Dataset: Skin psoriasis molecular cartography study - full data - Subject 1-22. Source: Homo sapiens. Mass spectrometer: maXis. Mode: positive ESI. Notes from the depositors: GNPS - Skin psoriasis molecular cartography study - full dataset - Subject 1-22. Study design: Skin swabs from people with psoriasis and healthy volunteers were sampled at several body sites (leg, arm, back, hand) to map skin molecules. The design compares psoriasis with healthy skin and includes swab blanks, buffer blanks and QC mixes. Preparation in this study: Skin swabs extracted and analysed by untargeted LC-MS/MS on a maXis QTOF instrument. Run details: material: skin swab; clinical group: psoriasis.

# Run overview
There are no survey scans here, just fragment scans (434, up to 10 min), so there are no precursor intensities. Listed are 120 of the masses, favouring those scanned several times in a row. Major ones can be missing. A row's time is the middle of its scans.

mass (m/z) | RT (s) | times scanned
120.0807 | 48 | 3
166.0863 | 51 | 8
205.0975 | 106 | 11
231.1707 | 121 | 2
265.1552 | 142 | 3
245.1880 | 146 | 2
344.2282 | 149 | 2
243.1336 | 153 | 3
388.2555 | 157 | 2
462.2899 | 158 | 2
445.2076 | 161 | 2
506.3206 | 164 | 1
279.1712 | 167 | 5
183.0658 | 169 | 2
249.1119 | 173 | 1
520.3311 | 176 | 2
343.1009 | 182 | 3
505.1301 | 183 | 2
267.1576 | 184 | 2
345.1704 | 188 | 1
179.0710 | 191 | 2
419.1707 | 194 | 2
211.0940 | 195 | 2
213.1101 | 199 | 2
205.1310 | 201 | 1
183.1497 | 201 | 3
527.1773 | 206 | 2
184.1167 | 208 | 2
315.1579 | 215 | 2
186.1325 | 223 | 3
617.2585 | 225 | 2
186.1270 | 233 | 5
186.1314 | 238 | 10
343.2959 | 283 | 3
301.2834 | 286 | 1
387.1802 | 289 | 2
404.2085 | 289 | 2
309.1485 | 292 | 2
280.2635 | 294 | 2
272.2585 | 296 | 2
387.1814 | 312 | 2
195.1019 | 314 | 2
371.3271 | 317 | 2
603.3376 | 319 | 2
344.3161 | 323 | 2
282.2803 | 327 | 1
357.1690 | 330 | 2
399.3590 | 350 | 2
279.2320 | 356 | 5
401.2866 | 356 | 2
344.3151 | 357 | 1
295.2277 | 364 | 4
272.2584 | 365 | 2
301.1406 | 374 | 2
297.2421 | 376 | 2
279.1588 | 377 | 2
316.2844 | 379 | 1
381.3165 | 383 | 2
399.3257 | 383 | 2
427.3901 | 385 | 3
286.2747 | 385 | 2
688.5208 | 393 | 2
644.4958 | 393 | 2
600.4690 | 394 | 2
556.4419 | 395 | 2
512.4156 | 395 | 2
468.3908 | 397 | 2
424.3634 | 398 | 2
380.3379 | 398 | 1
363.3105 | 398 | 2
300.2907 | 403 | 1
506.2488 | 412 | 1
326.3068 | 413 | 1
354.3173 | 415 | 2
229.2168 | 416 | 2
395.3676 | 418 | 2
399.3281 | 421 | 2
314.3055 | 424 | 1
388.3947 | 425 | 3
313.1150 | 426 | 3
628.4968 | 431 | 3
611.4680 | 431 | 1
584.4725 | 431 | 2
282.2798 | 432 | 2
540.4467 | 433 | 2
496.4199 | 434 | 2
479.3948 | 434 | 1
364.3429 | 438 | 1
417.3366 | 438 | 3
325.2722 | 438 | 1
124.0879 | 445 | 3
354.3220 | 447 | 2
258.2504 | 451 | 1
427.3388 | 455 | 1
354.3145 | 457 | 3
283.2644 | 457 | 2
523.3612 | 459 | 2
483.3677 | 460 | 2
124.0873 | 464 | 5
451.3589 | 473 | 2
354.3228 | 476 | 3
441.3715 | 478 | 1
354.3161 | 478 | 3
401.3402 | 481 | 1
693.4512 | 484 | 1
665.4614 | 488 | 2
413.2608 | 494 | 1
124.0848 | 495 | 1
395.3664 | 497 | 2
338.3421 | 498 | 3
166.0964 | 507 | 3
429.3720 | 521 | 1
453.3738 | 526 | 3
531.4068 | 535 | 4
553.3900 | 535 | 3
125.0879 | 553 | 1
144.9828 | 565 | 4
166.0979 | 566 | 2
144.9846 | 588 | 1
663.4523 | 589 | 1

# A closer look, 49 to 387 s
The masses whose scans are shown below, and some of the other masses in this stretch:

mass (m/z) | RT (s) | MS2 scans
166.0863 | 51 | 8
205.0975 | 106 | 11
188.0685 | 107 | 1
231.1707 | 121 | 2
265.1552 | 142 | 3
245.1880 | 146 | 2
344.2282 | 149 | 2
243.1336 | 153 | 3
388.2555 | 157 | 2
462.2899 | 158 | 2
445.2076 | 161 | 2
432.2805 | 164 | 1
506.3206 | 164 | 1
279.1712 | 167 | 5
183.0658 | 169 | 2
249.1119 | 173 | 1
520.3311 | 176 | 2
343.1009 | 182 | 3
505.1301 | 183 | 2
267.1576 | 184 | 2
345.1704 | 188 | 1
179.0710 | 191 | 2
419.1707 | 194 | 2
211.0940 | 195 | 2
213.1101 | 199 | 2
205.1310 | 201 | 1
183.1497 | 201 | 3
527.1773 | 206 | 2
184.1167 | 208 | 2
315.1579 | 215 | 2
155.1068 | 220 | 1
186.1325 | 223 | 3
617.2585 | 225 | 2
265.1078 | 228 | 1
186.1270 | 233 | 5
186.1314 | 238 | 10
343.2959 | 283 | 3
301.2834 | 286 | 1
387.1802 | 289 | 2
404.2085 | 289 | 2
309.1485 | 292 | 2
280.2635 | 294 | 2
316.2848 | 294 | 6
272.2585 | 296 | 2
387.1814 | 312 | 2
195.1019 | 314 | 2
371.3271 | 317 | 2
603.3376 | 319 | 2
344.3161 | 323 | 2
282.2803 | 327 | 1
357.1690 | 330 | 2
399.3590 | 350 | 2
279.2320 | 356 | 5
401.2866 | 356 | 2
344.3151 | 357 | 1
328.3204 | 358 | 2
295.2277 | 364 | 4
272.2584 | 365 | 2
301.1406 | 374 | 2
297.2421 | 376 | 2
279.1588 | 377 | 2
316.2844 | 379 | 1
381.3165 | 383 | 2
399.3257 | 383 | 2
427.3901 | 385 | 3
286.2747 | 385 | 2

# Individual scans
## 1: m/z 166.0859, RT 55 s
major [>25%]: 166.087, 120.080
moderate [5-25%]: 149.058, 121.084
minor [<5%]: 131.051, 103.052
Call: C9H11NO2, seen as [M+H]+. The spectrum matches Phenylalanine, NC(Cc1ccccc1)C(=O)O (MSI level 2).
Peaks: 120.080 = C8H10N+ (CH2O2 lost); 166.087 = precursor

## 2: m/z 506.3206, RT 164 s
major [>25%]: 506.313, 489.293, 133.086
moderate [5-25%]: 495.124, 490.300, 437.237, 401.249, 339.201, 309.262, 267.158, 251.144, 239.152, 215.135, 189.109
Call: C21H48NO12+; most likely C21H44O12 as [M+NH4]+. No structure assigned. Class: Glycerolipids.
Structure candidates for C21H44O12 [M+NH4]+, most likely first: OCCOCCOCCOCCOCCOCC(O)COCCOCCOCCOCCO (in silico) (6%); OCCOCCOCCOCCOCCOCCOCC(O)COCCOCCOCCO (in silico) (5%); other (89%)
Peaks: 133.086 = C6H13O3+; 251.144 = C18H19O+; 267.158 = C15H23O4+; 489.293 = C21H45O12+ (NH3 lost); 506.313 = precursor

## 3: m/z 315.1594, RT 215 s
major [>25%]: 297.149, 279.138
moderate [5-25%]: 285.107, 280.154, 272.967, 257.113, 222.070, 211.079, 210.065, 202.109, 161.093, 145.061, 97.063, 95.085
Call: The ion is C19H23O4+.
Peaks: 95.085 = C7H11+; 279.138 = C19H19O2+ (2 H2O lost); 297.149 = C19H21O3+ (H2O lost)

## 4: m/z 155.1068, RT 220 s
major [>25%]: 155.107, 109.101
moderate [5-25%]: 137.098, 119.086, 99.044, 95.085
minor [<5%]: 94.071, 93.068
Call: C9H15O2+; most likely C9H14O2 as [M+H]+. No structure assigned. Class: Lactones.
Structure candidates for C9H14O2 [M+H]+, most likely first: Octahydrocoumarin, trans-(-)-, O=C1CCC2CCCCC2O1 (33%); 5-pent-1-enyloxolan-2-one, CCCC=CC1CCC(=O)O1 (18%); 5-(3-methylbut-1-enyl)oxolan-2-one, CC(C)C=CC1CCC(=O)O1 (5%); 5-(2,2-dimethylcyclopropyl)oxolan-2-one, CC1(C)CC1C1CCC(=O)O1 (3%); other (41%)
Peaks: 95.085 = C7H11+ (C2H4O2 lost); 99.044 = C5H7O2+ (C4H8 lost); 109.101 = C8H13+ (CH2O2 lost); 119.086 = C9H11+ (2 H2O lost); 155.107 = precursor

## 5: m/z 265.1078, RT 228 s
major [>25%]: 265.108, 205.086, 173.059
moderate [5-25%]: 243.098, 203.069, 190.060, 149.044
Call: The ion is C14H17O5+.
Peaks: 149.044 = C5H9O5+; 173.059 = C11H9O2+ (C3H8O3 lost); 203.069 = C12H11O3+ (C2H6O2 lost); 205.086 = C12H13O3+ (C2H4O2 lost); 265.108 = precursor

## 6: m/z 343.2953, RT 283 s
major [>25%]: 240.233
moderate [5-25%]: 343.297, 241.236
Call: The ion is C19H39N2O3+.
Peaks: 240.233 = C15H30NO+; 343.297 = precursor

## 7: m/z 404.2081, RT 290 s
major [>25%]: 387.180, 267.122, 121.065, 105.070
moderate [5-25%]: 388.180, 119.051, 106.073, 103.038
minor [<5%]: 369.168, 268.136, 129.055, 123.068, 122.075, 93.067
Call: C22H30NO6+; most likely C22H26O6 as [M+NH4]+. No structure assigned.
Structure candidates for C22H26O6 [M+NH4]+, most likely first: Cc1ccc(C2OC3COC(c4ccc(C)cc4)OC3C(C(O)CO)O2)cc1 (47%); Cc1cccc(C2OC3COC(c4cccc(C)c4)OC3C(C(O)CO)O2)c1 (6%); Cc1ccccc1C1OC2COC(c3ccccc3C)OC2C(C(O)CO)O1 (5%); Cc1ccc(C2OCC(C3OC(c4ccc(C)cc4)OC3C(O)CO)O2)cc1 (4%); other (38%)
Peaks: 105.070 = C8H9+; 121.065 = C8H9O+; 267.122 = C14H19O5+; 387.180 = C22H27O6+ (NH3 lost)

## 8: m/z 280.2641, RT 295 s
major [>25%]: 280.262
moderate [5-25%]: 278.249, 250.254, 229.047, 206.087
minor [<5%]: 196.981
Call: Ion formula probably C18H34NO+.

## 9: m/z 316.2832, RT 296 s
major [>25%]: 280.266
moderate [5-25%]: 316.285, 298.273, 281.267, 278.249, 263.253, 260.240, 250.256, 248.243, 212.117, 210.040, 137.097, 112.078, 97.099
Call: The ion is C18H38NO3+. This scan alone may not settle the call.

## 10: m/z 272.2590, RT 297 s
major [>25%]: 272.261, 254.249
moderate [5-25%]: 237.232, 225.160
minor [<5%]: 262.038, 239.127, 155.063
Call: Precursor loses H2O to 254.249. Ranked ion formulas (unconfirmed): C16H34NO2+ 0.84. If right, neutral C16H33NO2, [M+H]+. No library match.

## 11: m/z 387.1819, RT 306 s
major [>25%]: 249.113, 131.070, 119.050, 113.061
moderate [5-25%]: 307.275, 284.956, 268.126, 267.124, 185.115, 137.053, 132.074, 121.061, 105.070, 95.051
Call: Ion formula probably C22H27O6+. This scan alone may not settle the call.
Structure candidates for C22H26O6 [M+H]+, most likely first: Cc1ccc(C2OCC(C(O)C(O)C3COC(c4ccc(C)cc4)O3)O2)cc1 (28%); other (72%)
Peaks: 105.070 = C8H9+; 119.050 = C8H7O+; 131.070 = C6H11O3+; 249.113 = C14H17O4+; 267.124 = C14H19O5+; 268.126 = C21H16+•

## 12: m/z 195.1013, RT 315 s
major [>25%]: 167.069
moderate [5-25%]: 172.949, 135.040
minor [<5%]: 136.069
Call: C11H15O3+; most likely C11H14O3 as [M+H]+. No structure assigned.
Peaks: 167.069 = C9H11O3+ (C2H4 lost)

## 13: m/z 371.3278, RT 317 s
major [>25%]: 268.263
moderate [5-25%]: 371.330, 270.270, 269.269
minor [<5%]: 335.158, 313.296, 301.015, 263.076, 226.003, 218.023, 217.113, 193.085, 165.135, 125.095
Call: Ion formula probably C21H43N2O3+.
Peaks: 268.263 = C17H34NO+; 371.330 = precursor

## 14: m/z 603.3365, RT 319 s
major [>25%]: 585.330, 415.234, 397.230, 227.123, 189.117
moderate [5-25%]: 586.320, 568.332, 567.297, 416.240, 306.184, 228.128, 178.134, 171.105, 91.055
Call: Ion formula probably C30H51O12+. This scan alone may not settle the call.

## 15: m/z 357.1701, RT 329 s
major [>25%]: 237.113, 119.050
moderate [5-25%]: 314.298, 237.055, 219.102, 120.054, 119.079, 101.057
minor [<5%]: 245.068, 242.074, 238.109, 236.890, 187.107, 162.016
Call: Ion formula probably C21H25O5+. This scan alone may not settle the call.
Peaks: 119.050 = C8H7O+; 219.102 = C13H15O3+; 237.113 = C13H17O4+

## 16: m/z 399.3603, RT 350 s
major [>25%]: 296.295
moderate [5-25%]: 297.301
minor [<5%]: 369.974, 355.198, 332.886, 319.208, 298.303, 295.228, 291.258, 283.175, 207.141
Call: Likely pendecamaine, CCCCCCCCCCCCCCCC(=O)NCCC[N+](C)(C)CC(=O)[O-] or a close isomer (C23H46N2O3, [M+H]+).
Peaks: 296.295 = C19H38NO+

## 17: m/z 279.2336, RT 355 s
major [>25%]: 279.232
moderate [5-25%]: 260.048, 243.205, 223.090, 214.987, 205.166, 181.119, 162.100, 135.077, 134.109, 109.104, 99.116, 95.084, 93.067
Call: Ion formula probably C18H31O2+. This scan alone may not settle the call. Much of the strong signal is not assigned to this ion.

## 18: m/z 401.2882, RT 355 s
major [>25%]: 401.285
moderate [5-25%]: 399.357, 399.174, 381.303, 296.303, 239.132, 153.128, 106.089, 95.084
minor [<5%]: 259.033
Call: Ion formula probably C20H42NaO6+. This ion alone may not settle the call.

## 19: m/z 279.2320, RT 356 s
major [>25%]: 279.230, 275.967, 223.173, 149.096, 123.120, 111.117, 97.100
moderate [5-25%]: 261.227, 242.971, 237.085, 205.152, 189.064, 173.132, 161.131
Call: C18H31O2+; most likely C18H30O2 as [M+H]+. No structure assigned.

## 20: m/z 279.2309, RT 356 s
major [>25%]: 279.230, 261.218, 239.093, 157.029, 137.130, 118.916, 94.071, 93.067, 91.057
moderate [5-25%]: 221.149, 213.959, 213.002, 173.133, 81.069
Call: Ion formula probably C18H31O2+. Much of the strong signal is not assigned to this ion.

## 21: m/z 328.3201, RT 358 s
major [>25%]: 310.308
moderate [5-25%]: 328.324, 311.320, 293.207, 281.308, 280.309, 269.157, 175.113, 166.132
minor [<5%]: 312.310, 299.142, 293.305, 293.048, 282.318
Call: The ion is C20H42NO2+.
Structure candidates for C20H41NO2 [M+H]+, most likely first: N,N-Dimethylsphingosine, CCCCCCCCCCCCCC=CC(O)C(CO)N(C)C (10%); 2-aminoicosanoic acid, CCCCCCCCCCCCCCCCCCC(N)C(=O)O (7%); 6-(tetradecylamino)hexanoic acid, CCCCCCCCCCCCCCNCCCCCC(=O)O (5%); other (78%)
Peaks: 310.308 = C20H40NO+ (H2O lost); 328.324 = precursor

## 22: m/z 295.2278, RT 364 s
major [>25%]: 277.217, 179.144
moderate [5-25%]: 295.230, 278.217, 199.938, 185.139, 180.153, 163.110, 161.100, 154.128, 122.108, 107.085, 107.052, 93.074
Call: The ion is C18H31O3+.
Peaks: 107.085 = C8H11+; 179.144 = C12H19O+; 277.217 = C18H29O2+ (H2O lost)

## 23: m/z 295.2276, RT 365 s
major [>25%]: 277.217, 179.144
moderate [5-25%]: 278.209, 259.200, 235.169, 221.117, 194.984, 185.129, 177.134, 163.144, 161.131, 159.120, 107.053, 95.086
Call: C18H31O3+; most likely C18H30O3 as [M+H]+. No structure assigned.

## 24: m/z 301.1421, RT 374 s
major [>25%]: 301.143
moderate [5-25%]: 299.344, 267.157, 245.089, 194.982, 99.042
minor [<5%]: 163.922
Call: Ion formula probably C16H22NaO4+. This scan alone may not settle the call.

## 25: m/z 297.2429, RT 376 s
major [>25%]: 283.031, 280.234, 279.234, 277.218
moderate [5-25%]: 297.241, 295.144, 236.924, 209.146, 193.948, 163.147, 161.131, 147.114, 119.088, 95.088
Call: C18H33O3+; most likely C18H32O3 as [M+H]+. No structure assigned.

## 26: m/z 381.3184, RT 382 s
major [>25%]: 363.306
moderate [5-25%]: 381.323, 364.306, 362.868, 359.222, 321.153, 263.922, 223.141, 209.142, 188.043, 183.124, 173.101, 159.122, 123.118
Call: Precursor loses H2O to 363.306. Fragments with one fitting formula: 123.118 C9H15+. Formula: undetermined. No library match.

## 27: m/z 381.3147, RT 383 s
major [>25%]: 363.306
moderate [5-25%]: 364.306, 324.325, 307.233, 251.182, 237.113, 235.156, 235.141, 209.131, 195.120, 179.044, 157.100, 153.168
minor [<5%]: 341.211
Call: C27H41O+; most likely C27H40O as [M+H]+. No structure assigned. Class: Steroids and steroid derivatives.
Peaks: 157.100 = C12H13+; 209.131 = C16H17+; 363.306 = C27H39+ (H2O lost)

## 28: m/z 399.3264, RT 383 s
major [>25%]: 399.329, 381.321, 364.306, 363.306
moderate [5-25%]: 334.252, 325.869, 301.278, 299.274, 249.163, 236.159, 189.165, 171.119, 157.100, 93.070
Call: The ion is C27H43O2+.

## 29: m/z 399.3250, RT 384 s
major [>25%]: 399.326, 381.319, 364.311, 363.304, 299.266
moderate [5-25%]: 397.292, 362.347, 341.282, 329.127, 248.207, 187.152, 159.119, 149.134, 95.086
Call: The ion is C27H43O2+.

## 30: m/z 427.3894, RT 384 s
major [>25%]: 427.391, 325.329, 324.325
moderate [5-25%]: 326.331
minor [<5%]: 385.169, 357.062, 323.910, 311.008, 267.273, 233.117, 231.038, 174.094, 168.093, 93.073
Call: Tentatively carboxymethyl-dimethyl-[3-(octadecanoylamino)propyl]azanium, CCCCCCCCCCCCCCCCCC(=O)NCCC[N+](C)(C)CC(=O)[O-] or a related isomer (C25H50N2O3, [M+H]+). This scan alone may not settle the call.
Peaks: 324.325 = C21H42NO+; 427.391 = precursor

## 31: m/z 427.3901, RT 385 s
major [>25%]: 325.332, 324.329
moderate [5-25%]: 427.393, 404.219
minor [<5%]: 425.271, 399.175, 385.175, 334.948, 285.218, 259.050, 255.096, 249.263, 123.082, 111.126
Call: The ion is C25H51N2O3+. This scan alone may not settle the call.

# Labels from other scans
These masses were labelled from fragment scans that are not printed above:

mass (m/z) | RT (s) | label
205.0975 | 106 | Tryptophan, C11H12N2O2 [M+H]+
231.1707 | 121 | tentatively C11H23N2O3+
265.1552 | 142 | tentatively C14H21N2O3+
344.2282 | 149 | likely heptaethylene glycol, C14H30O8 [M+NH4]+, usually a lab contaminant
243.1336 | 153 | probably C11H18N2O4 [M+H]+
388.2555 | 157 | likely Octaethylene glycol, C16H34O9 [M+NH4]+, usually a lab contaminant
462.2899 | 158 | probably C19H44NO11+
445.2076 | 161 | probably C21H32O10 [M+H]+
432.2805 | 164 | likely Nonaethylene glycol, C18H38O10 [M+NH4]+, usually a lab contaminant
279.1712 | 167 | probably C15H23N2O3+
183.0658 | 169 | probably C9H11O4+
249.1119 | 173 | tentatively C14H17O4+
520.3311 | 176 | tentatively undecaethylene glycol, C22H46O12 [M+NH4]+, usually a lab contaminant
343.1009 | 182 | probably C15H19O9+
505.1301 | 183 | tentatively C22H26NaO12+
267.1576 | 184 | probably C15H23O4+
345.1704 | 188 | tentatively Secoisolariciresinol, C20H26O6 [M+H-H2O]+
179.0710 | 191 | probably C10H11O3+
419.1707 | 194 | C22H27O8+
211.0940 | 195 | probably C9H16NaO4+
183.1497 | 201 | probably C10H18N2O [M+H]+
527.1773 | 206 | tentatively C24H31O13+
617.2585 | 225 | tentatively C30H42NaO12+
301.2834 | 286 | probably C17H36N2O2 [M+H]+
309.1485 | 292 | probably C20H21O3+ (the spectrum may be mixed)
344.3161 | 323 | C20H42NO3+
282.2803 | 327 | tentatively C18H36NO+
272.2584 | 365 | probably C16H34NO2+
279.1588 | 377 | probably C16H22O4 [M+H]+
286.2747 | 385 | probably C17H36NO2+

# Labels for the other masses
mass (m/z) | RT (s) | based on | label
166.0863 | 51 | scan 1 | putatively Phenylalanine, C9H11NO2 [M+H]+
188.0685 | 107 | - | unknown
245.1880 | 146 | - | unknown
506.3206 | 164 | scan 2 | probably C21H44O12 [M+NH4]+
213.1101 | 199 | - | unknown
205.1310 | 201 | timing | probably [M+Na]+ of the molecule that gives 183.1497 (C10H18N2O)
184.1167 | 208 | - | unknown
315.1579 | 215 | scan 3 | C19H23O4+
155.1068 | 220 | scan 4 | probably C9H14O2 [M+H]+
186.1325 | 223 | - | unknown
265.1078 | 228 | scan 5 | C14H17O5+
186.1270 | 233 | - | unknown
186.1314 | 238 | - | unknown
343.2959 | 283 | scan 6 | C19H39N2O3+
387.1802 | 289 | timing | probably [M+H]+ of the molecule that gives 404.2085 (C22H26O6)
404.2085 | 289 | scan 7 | probably C22H26O6 [M+NH4]+
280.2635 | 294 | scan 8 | tentatively C18H34NO+
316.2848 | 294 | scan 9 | probably C18H38NO3+
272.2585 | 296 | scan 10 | unknown
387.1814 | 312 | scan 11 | tentatively C22H27O6+
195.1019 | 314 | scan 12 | probably C11H14O3 [M+H]+
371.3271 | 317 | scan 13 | tentatively C21H43N2O3+
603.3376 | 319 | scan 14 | tentatively C30H51O12+
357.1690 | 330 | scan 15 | tentatively C21H25O5+
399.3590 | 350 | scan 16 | likely pendecamaine or an isomer, C23H46N2O3 [M+H]+, usually a lab contaminant
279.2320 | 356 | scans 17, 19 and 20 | probably C18H30O2 [M+H]+
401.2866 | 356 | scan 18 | tentatively C20H42NaO6+
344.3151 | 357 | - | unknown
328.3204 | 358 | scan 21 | C20H42NO2+
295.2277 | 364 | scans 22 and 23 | probably C18H30O3 [M+H]+
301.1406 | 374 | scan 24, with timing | probably [M+Na]+ of the molecule that gives 279.1588 (C16H22O4)
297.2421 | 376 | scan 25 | probably C18H32O3 [M+H]+
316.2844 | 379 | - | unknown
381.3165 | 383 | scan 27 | probably C27H40O [M+H]+
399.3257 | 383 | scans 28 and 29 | probably C27H43O2+
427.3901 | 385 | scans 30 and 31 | tentatively carboxymethyl-dimethyl-[3-(octadecanoylamino)propyl]azanium or an isomer, C25H50N2O3 [M+H]+, usually a lab contaminant

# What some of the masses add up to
- At 201 s, 2 masses probably come from one molecule, C10H18N2O: 183.1497 [M+H]+ and 205.1310 [M+Na]+.
- At 289 s, 2 masses probably come from one molecule, C22H26O6: 404.2085 [M+NH4]+ and 387.1802 [M+H]+.
- At 377 s, 2 masses probably come from one molecule, C16H22O4: 279.1588 [M+H]+ and 301.1406 [M+Na]+.